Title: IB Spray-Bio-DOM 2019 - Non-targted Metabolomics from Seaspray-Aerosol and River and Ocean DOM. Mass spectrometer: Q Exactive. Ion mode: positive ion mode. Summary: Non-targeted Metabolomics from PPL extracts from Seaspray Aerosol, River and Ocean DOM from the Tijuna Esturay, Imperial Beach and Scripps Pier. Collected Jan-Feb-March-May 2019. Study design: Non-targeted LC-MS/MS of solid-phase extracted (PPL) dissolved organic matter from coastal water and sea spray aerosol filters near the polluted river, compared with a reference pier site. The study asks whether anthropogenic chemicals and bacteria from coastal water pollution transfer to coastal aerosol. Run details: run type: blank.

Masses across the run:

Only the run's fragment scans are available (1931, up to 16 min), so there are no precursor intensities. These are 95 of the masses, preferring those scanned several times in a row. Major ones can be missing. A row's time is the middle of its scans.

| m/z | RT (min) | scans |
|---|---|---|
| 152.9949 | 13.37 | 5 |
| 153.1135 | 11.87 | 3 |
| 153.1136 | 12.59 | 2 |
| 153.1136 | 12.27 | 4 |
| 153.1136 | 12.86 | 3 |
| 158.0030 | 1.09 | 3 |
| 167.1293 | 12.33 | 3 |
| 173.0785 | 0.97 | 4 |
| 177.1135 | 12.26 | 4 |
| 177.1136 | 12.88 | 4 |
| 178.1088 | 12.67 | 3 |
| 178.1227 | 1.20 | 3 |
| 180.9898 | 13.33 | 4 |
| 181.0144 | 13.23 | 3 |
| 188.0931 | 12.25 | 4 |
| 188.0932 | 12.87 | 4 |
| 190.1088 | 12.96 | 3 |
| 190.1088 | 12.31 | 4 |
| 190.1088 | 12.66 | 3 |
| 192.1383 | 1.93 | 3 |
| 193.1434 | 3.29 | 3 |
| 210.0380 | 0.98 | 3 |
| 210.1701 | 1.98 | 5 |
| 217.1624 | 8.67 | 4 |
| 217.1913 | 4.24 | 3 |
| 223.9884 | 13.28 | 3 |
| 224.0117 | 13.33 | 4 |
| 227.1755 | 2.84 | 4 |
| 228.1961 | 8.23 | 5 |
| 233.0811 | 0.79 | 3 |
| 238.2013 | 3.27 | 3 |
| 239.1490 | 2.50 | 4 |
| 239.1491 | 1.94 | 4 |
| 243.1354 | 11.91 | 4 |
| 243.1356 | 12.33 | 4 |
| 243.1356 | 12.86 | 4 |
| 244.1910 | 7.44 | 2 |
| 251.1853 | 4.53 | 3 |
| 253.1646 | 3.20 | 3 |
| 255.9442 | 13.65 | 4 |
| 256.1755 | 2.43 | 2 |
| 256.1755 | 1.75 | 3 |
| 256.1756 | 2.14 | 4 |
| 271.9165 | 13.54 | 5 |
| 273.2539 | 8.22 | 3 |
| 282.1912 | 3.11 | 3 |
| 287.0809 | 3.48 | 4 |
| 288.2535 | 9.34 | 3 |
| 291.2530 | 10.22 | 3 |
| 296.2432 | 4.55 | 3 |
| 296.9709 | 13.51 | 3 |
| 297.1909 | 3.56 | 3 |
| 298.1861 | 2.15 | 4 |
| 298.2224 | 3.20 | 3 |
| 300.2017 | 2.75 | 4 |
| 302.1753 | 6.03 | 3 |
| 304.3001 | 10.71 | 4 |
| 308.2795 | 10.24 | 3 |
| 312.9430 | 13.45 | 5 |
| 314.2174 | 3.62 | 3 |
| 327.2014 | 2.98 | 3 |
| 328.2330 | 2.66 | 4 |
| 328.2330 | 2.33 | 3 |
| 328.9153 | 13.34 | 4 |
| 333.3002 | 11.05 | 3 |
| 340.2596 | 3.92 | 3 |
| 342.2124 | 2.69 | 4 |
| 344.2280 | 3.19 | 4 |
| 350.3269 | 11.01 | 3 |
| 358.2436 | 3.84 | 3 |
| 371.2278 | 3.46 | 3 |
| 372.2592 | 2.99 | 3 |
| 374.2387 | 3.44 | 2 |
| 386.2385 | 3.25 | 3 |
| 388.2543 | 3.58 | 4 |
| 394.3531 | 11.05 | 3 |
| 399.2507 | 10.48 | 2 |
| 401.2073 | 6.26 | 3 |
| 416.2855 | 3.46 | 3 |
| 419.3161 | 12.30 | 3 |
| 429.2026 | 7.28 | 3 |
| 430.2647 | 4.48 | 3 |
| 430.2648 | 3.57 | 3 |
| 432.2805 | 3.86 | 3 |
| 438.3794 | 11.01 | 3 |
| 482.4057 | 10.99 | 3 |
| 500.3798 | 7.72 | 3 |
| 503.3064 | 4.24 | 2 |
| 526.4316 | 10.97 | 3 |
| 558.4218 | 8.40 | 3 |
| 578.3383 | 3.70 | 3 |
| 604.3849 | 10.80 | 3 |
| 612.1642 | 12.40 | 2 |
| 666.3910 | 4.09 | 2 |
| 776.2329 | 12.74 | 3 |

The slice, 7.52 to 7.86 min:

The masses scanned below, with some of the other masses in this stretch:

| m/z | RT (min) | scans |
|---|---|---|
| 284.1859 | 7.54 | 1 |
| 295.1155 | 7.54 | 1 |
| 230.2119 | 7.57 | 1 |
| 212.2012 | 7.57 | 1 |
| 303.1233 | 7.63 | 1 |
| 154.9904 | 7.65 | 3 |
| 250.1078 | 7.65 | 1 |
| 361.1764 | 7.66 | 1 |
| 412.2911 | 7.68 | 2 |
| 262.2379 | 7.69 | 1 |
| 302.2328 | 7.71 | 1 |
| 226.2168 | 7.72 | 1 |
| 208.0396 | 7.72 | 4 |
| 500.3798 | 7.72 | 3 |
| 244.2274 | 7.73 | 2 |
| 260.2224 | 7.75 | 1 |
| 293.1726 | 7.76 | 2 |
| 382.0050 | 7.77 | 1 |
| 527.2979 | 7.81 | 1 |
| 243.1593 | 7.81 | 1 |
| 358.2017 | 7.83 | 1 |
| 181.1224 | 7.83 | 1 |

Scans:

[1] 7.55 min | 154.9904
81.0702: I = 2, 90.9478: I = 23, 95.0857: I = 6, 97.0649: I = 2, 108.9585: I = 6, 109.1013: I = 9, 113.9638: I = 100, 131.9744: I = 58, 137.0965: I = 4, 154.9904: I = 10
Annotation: Reads as iron adduct ion (FeC4H7N2O+). (p = 0.92)

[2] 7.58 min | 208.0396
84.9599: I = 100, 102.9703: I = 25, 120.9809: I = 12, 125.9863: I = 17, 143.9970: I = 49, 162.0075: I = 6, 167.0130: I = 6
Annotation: Reads as calcium adduct ion (CaC7H10N3O2+). (p = 0.80)

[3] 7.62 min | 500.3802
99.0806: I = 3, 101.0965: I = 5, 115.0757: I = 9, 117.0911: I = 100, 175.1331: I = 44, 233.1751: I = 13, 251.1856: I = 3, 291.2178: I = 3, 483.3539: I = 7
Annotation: Likely PPG (8), CC(O)COC(C)COC(C)COC(C)COC(C)COC(C)COC(C)COC(C)CO (C24H50O9, [M+NH4]+). (p = 0.77). Class: Organooxygen compounds.
Annotated peaks: 483.3539 = C24H51O9+ loss of NH3; 233.1751 = C12H25O4+; 175.1331 = C9H19O3+; 117.0911 = C6H13O2+; 115.0757 = C6H11O2+; 101.0965 = C6H13O+
Ranked candidates for C24H50O9 [M+NH4]+: PPG (8), CC(O)COC(C)COC(C)COC(C)COC(C)COC(C)COC(C)COC(C)CO (0.77); OCCCOCCCOCCCOCCCOCCCOCCCOCCCOCCCO (0.05); CC(O)COC(C)COC(C)COC(C)COCC(C)OCC(C)OCC(C)OCC(C)O (0.04); other (0.14)

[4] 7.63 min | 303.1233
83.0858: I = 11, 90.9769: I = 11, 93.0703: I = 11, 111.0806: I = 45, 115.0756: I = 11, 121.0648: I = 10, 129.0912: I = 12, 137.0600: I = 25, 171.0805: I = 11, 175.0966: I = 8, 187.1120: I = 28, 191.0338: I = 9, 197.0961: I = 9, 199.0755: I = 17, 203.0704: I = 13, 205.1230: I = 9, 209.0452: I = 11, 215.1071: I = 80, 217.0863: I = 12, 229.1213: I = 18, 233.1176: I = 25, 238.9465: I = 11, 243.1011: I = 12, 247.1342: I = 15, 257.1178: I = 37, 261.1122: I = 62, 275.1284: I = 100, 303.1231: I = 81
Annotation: Ion formula C17H19O5+; adduct and structure open. (p = 1.00).
Annotated peaks: 303.1231 = precursor; 275.1284 = C16H19O4+ loss of CO; 261.1122 = C15H17O4+ loss of C2H2O; 257.1178 = C16H17O3+ loss of CH2O2; 243.1011 = C15H15O3+ loss of C2H4O2; 233.1176 = C14H17O3+ loss of C3H2O2; 217.0863 = C13H13O3+ loss of C4H6O2; 215.1071 = C14H15O2+ loss of C3H4O3; 209.0452 = C10H9O5+ loss of C7H10; 205.1230 = C13H17O2+ loss of C4H2O3; 203.0704 = C12H11O3+; 199.0755 = C13H11O2+; 197.0961 = C14H13O+; 191.0338 = C10H7O4+; 187.1120 = C13H15O+; 171.0805 = C12H11O+; 137.0600 = C8H9O2+; 129.0912 = C7H13O2+; 121.0648 = C8H9O+; 115.0756 = C6H11O2+; 111.0806 = C7H11O+; 93.0703 = C7H9+; 83.0858 = C6H11+

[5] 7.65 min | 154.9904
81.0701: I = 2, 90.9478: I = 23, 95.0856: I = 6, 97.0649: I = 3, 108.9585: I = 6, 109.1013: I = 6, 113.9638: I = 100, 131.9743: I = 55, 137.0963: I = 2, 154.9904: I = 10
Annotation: Reads as iron adduct ion (FeC4H7N2O+). (p = 0.92)

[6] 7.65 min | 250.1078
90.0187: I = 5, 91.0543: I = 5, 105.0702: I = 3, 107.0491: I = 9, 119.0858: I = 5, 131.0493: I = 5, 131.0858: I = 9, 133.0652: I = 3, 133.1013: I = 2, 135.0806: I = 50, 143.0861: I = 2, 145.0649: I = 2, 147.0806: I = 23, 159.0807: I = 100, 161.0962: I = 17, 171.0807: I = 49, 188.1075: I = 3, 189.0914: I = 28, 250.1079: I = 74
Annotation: Ion formula C13H16NO4+; adduct and structure open. (p = 0.99).
Annotated peaks: 250.1079 = precursor; 189.0914 = C12H13O2+ loss of CH3NO2; 171.0807 = C12H11O+ loss of CH5NO3; 161.0962 = C11H13O+ loss of C2H3NO3; 159.0807 = C11H11O+ loss of C2H5NO3; 147.0806 = C10H11O+; 135.0806 = C9H11O+; 131.0858 = C10H11+; 131.0493 = C9H7O+; 119.0858 = C9H11+; 107.0491 = C7H7O+; 91.0543 = C7H7+; 90.0187 = C2H4NO3+

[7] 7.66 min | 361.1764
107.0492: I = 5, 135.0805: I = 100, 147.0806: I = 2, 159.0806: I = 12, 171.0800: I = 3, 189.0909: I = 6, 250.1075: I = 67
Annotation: Ion formula C19H25N2O5+; adduct and structure open. (p = 0.90).
Annotated peaks: 250.1075 = C13H16NO4+; 189.0909 = C12H13O2+; 159.0806 = C11H11O+; 135.0805 = C9H11O+; 107.0492 = C7H7O+

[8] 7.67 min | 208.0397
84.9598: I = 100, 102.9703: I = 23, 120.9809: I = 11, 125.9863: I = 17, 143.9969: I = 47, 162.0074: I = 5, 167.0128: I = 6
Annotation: Reads as calcium adduct ion (CaC7H10N3O2+). (p = 0.80)

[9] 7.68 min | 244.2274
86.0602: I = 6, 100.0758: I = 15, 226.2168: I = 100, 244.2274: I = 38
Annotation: Likely formula C14H29NO2 ([M+H]+, ion C14H30NO2+). (p = 0.95).
Annotated peaks: 244.2274 = precursor; 226.2168 = C14H28NO+ loss of H2O; 100.0758 = C5H10NO+; 86.0602 = C4H8NO+

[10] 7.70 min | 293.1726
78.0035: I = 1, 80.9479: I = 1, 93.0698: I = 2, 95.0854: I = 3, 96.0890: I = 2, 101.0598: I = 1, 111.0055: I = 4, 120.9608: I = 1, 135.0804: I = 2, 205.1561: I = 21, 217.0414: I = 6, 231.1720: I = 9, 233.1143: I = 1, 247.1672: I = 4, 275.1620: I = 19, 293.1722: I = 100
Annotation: Likely formula C15H26O4 ([M+Na]+, ion C15H26NaO4+). (p = 0.82).
Annotated peaks: 293.1722 = precursor; 275.1620 = C15H24NaO3+ loss of H2O; 247.1672 = C14H24NaO2+ loss of CH2O2; 233.1143 = C12H18NaO3+ loss of C3H8O; 231.1720 = C14H24NaO+ loss of CH2O3; 205.1561 = C12H22NaO+ loss of C3H4O3; 135.0804 = C9H11O+; 111.0055 = C3H4NaO3+; 101.0598 = C5H9O2+; 95.0854 = C7H11+; 93.0698 = C7H9+

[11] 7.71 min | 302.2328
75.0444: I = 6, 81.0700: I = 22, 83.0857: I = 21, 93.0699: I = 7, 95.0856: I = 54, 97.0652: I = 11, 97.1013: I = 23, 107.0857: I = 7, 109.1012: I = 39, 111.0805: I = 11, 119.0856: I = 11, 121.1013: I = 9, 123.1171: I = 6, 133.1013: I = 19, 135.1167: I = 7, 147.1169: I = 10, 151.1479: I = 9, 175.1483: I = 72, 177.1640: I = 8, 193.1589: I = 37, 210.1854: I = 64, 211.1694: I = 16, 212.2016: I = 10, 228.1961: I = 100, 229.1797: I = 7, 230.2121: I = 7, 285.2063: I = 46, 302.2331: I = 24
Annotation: Ion formula C16H32NO4+; adduct and structure open. (p = 0.93).
Annotated peaks: 302.2331 = precursor; 285.2063 = C16H29O4+ loss of NH3; 230.2121 = C13H28NO2+ loss of C3H4O2; 229.1797 = C13H25O3+ loss of C3H7NO; 228.1961 = C13H26NO2+ loss of C3H6O2; 212.2016 = C13H26NO+ loss of C3H6O3; 211.1694 = C13H23O2+ loss of C3H9NO2; 210.1854 = C13H24NO+ loss of C3H8O3; 193.1589 = C13H21O+; 177.1640 = C13H21+; 175.1483 = C13H19+; 151.1479 = C11H19+; 147.1169 = C11H15+; 135.1167 = C10H15+; 133.1013 = C10H13+; 123.1171 = C9H15+; 121.1013 = C9H13+; 119.0856 = C9H11+; 111.0805 = C7H11O+; 109.1012 = C8H13+; 107.0857 = C8H11+; 97.1013 = C7H13+; 97.0652 = C6H9O+; 95.0856 = C7H11+; 93.0699 = C7H9+; 83.0857 = C6H11+; 81.0700 = C6H9+; 75.0444 = C3H7O2+

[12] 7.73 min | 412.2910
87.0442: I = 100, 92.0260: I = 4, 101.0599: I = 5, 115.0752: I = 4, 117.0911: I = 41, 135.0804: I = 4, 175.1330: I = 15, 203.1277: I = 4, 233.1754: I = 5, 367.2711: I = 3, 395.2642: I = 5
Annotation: Likely formula C19H38O8 ([M+NH4]+, ion C19H42NO8+). (p = 0.97).
Annotated peaks: 395.2642 = C19H39O8+ loss of NH3; 233.1754 = C12H25O4+; 175.1330 = C9H19O3+; 117.0911 = C6H13O2+; 101.0599 = C5H9O2+; 87.0442 = C4H7O2+
Ranked candidates for C19H38O8 [M+NH4]+: CC(O)COC(C)COC(C)COC(C)COC(C)COC(C)COC=O (in silico) (0.14); CC(COC(C)COC(C)COC(C)COC(C)COC(C)CO)OC=O (in silico) (0.06); other (0.80)

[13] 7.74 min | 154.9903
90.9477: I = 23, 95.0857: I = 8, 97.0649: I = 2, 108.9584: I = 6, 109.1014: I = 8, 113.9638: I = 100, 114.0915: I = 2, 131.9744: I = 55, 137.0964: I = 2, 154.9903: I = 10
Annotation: Reads as iron adduct ion (FeC4H7N2O+). (p = 0.92)

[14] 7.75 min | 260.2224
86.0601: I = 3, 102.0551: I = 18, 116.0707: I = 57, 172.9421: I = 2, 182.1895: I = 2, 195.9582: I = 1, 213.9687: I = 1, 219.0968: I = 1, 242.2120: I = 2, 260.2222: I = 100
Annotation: Likely formula C14H29NO3 ([M+H]+, ion C14H30NO3+). (p = 0.89).
Annotated peaks: 260.2222 = precursor; 242.2120 = C14H28NO2+ loss of H2O; 116.0707 = C5H10NO2+; 102.0551 = C4H8NO2+; 86.0601 = C4H8NO+

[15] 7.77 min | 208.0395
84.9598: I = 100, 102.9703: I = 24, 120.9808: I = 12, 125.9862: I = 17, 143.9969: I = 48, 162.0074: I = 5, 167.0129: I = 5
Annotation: Reads as calcium adduct ion (CaC7H10N3O2+). (p = 0.80)

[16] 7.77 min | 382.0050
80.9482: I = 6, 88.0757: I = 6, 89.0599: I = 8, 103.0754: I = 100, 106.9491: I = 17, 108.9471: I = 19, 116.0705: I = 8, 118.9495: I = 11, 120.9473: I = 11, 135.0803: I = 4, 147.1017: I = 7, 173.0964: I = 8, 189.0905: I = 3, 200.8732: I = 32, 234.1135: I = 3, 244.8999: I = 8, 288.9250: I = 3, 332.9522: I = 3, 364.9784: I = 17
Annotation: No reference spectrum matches. Formula: undetermined. Mass differences fit NH3 to 364.9784. Fragments with one fitting formula: 147.1017 C7H15O3+, 116.0705 C5H10NO2+, 103.0754 C5H11O2+, 89.0599 C4H9O2+, 88.0757 C4H10NO+.

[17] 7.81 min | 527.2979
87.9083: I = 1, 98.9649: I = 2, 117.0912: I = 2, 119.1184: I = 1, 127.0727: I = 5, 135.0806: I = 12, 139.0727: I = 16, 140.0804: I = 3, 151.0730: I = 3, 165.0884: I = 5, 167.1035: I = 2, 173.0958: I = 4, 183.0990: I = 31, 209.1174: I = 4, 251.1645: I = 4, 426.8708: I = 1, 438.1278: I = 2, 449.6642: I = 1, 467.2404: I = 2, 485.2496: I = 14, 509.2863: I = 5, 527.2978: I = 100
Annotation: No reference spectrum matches. Formula: undetermined. Mass differences fit H2O to 509.2863. Fragments with one fitting formula: 173.0958 C12H13O+, 135.0806 C9H11O+, 117.0912 C6H13O2+.

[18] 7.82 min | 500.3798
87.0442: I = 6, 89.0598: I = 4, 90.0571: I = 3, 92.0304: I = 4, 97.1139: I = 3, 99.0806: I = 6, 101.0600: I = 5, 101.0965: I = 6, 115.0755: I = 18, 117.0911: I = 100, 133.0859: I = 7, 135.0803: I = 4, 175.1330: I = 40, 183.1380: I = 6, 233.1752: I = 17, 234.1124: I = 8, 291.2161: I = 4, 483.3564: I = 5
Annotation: Likely PPG (8), CC(O)COC(C)COC(C)COC(C)COC(C)COC(C)COC(C)COC(C)CO (C24H50O9, [M+NH4]+). (p = 0.75). Class: Organooxygen compounds.
Annotated peaks: 233.1752 = C12H25O4+; 183.1380 = C11H19O2+; 175.1330 = C9H19O3+; 133.0859 = C6H13O3+; 117.0911 = C6H13O2+; 115.0755 = C6H11O2+; 101.0965 = C6H13O+; 101.0600 = C5H9O2+; 99.0806 = C6H11O+; 87.0442 = C4H7O2+
Ranked candidates for C24H50O9 [M+NH4]+: PPG (8), CC(O)COC(C)COC(C)COC(C)COC(C)COC(C)COC(C)COC(C)CO (0.75); OCCCOCCCOCCCOCCCOCCCOCCCOCCCOCCCO (0.05); CC(O)COC(C)COC(C)COC(C)COCC(C)OCC(C)OCC(C)OCC(C)O (0.04); other (0.16)

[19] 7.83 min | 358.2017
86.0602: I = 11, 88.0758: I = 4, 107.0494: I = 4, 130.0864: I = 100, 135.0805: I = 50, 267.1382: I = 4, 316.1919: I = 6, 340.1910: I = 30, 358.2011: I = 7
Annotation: Ion formula C21H28NO4+; adduct and structure open. (p = 1.00).
Annotated peaks: 358.2011 = precursor; 340.1910 = C21H26NO3+ loss of H2O; 316.1919 = C19H26NO3+ loss of C2H2O; 267.1382 = C18H19O2+ loss of C3H9NO2; 135.0805 = C9H11O+; 130.0864 = C6H12NO2+; 107.0494 = C7H7O+; 86.0602 = C4H8NO+

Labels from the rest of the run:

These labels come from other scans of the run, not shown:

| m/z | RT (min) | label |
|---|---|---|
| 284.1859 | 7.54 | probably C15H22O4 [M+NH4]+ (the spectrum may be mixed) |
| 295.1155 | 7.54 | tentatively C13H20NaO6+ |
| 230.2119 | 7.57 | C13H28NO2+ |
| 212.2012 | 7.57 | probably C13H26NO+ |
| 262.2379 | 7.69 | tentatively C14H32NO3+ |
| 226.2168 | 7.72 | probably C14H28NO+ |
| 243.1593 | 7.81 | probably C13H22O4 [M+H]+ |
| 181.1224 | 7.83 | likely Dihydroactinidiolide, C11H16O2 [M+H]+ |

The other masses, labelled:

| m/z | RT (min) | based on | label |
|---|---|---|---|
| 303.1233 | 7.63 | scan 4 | C17H19O5+ |
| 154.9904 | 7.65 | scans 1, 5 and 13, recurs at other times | probably an iron adduct ion (perhaps background, or a peak's tail) |
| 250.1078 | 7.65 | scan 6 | C13H16NO4+ |
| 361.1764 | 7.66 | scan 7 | C19H25N2O5+ |
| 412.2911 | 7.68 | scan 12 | probably C19H38O8 [M+NH4]+ |
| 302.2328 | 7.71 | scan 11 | C16H32NO4+ |
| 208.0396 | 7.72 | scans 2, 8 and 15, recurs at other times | probably a calcium adduct ion (perhaps background, or a peak's tail) |
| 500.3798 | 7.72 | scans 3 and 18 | likely PPG (8), C24H50O9 [M+NH4]+, usually a lab contaminant |
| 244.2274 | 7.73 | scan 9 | probably C14H29NO2 [M+H]+ |
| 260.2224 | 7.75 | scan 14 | probably C14H29NO3 [M+H]+ |
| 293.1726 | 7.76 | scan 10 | probably C15H26O4 [M+Na]+ |
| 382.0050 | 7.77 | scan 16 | unassigned |
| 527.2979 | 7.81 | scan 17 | unassigned |
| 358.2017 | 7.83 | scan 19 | C21H28NO4+ |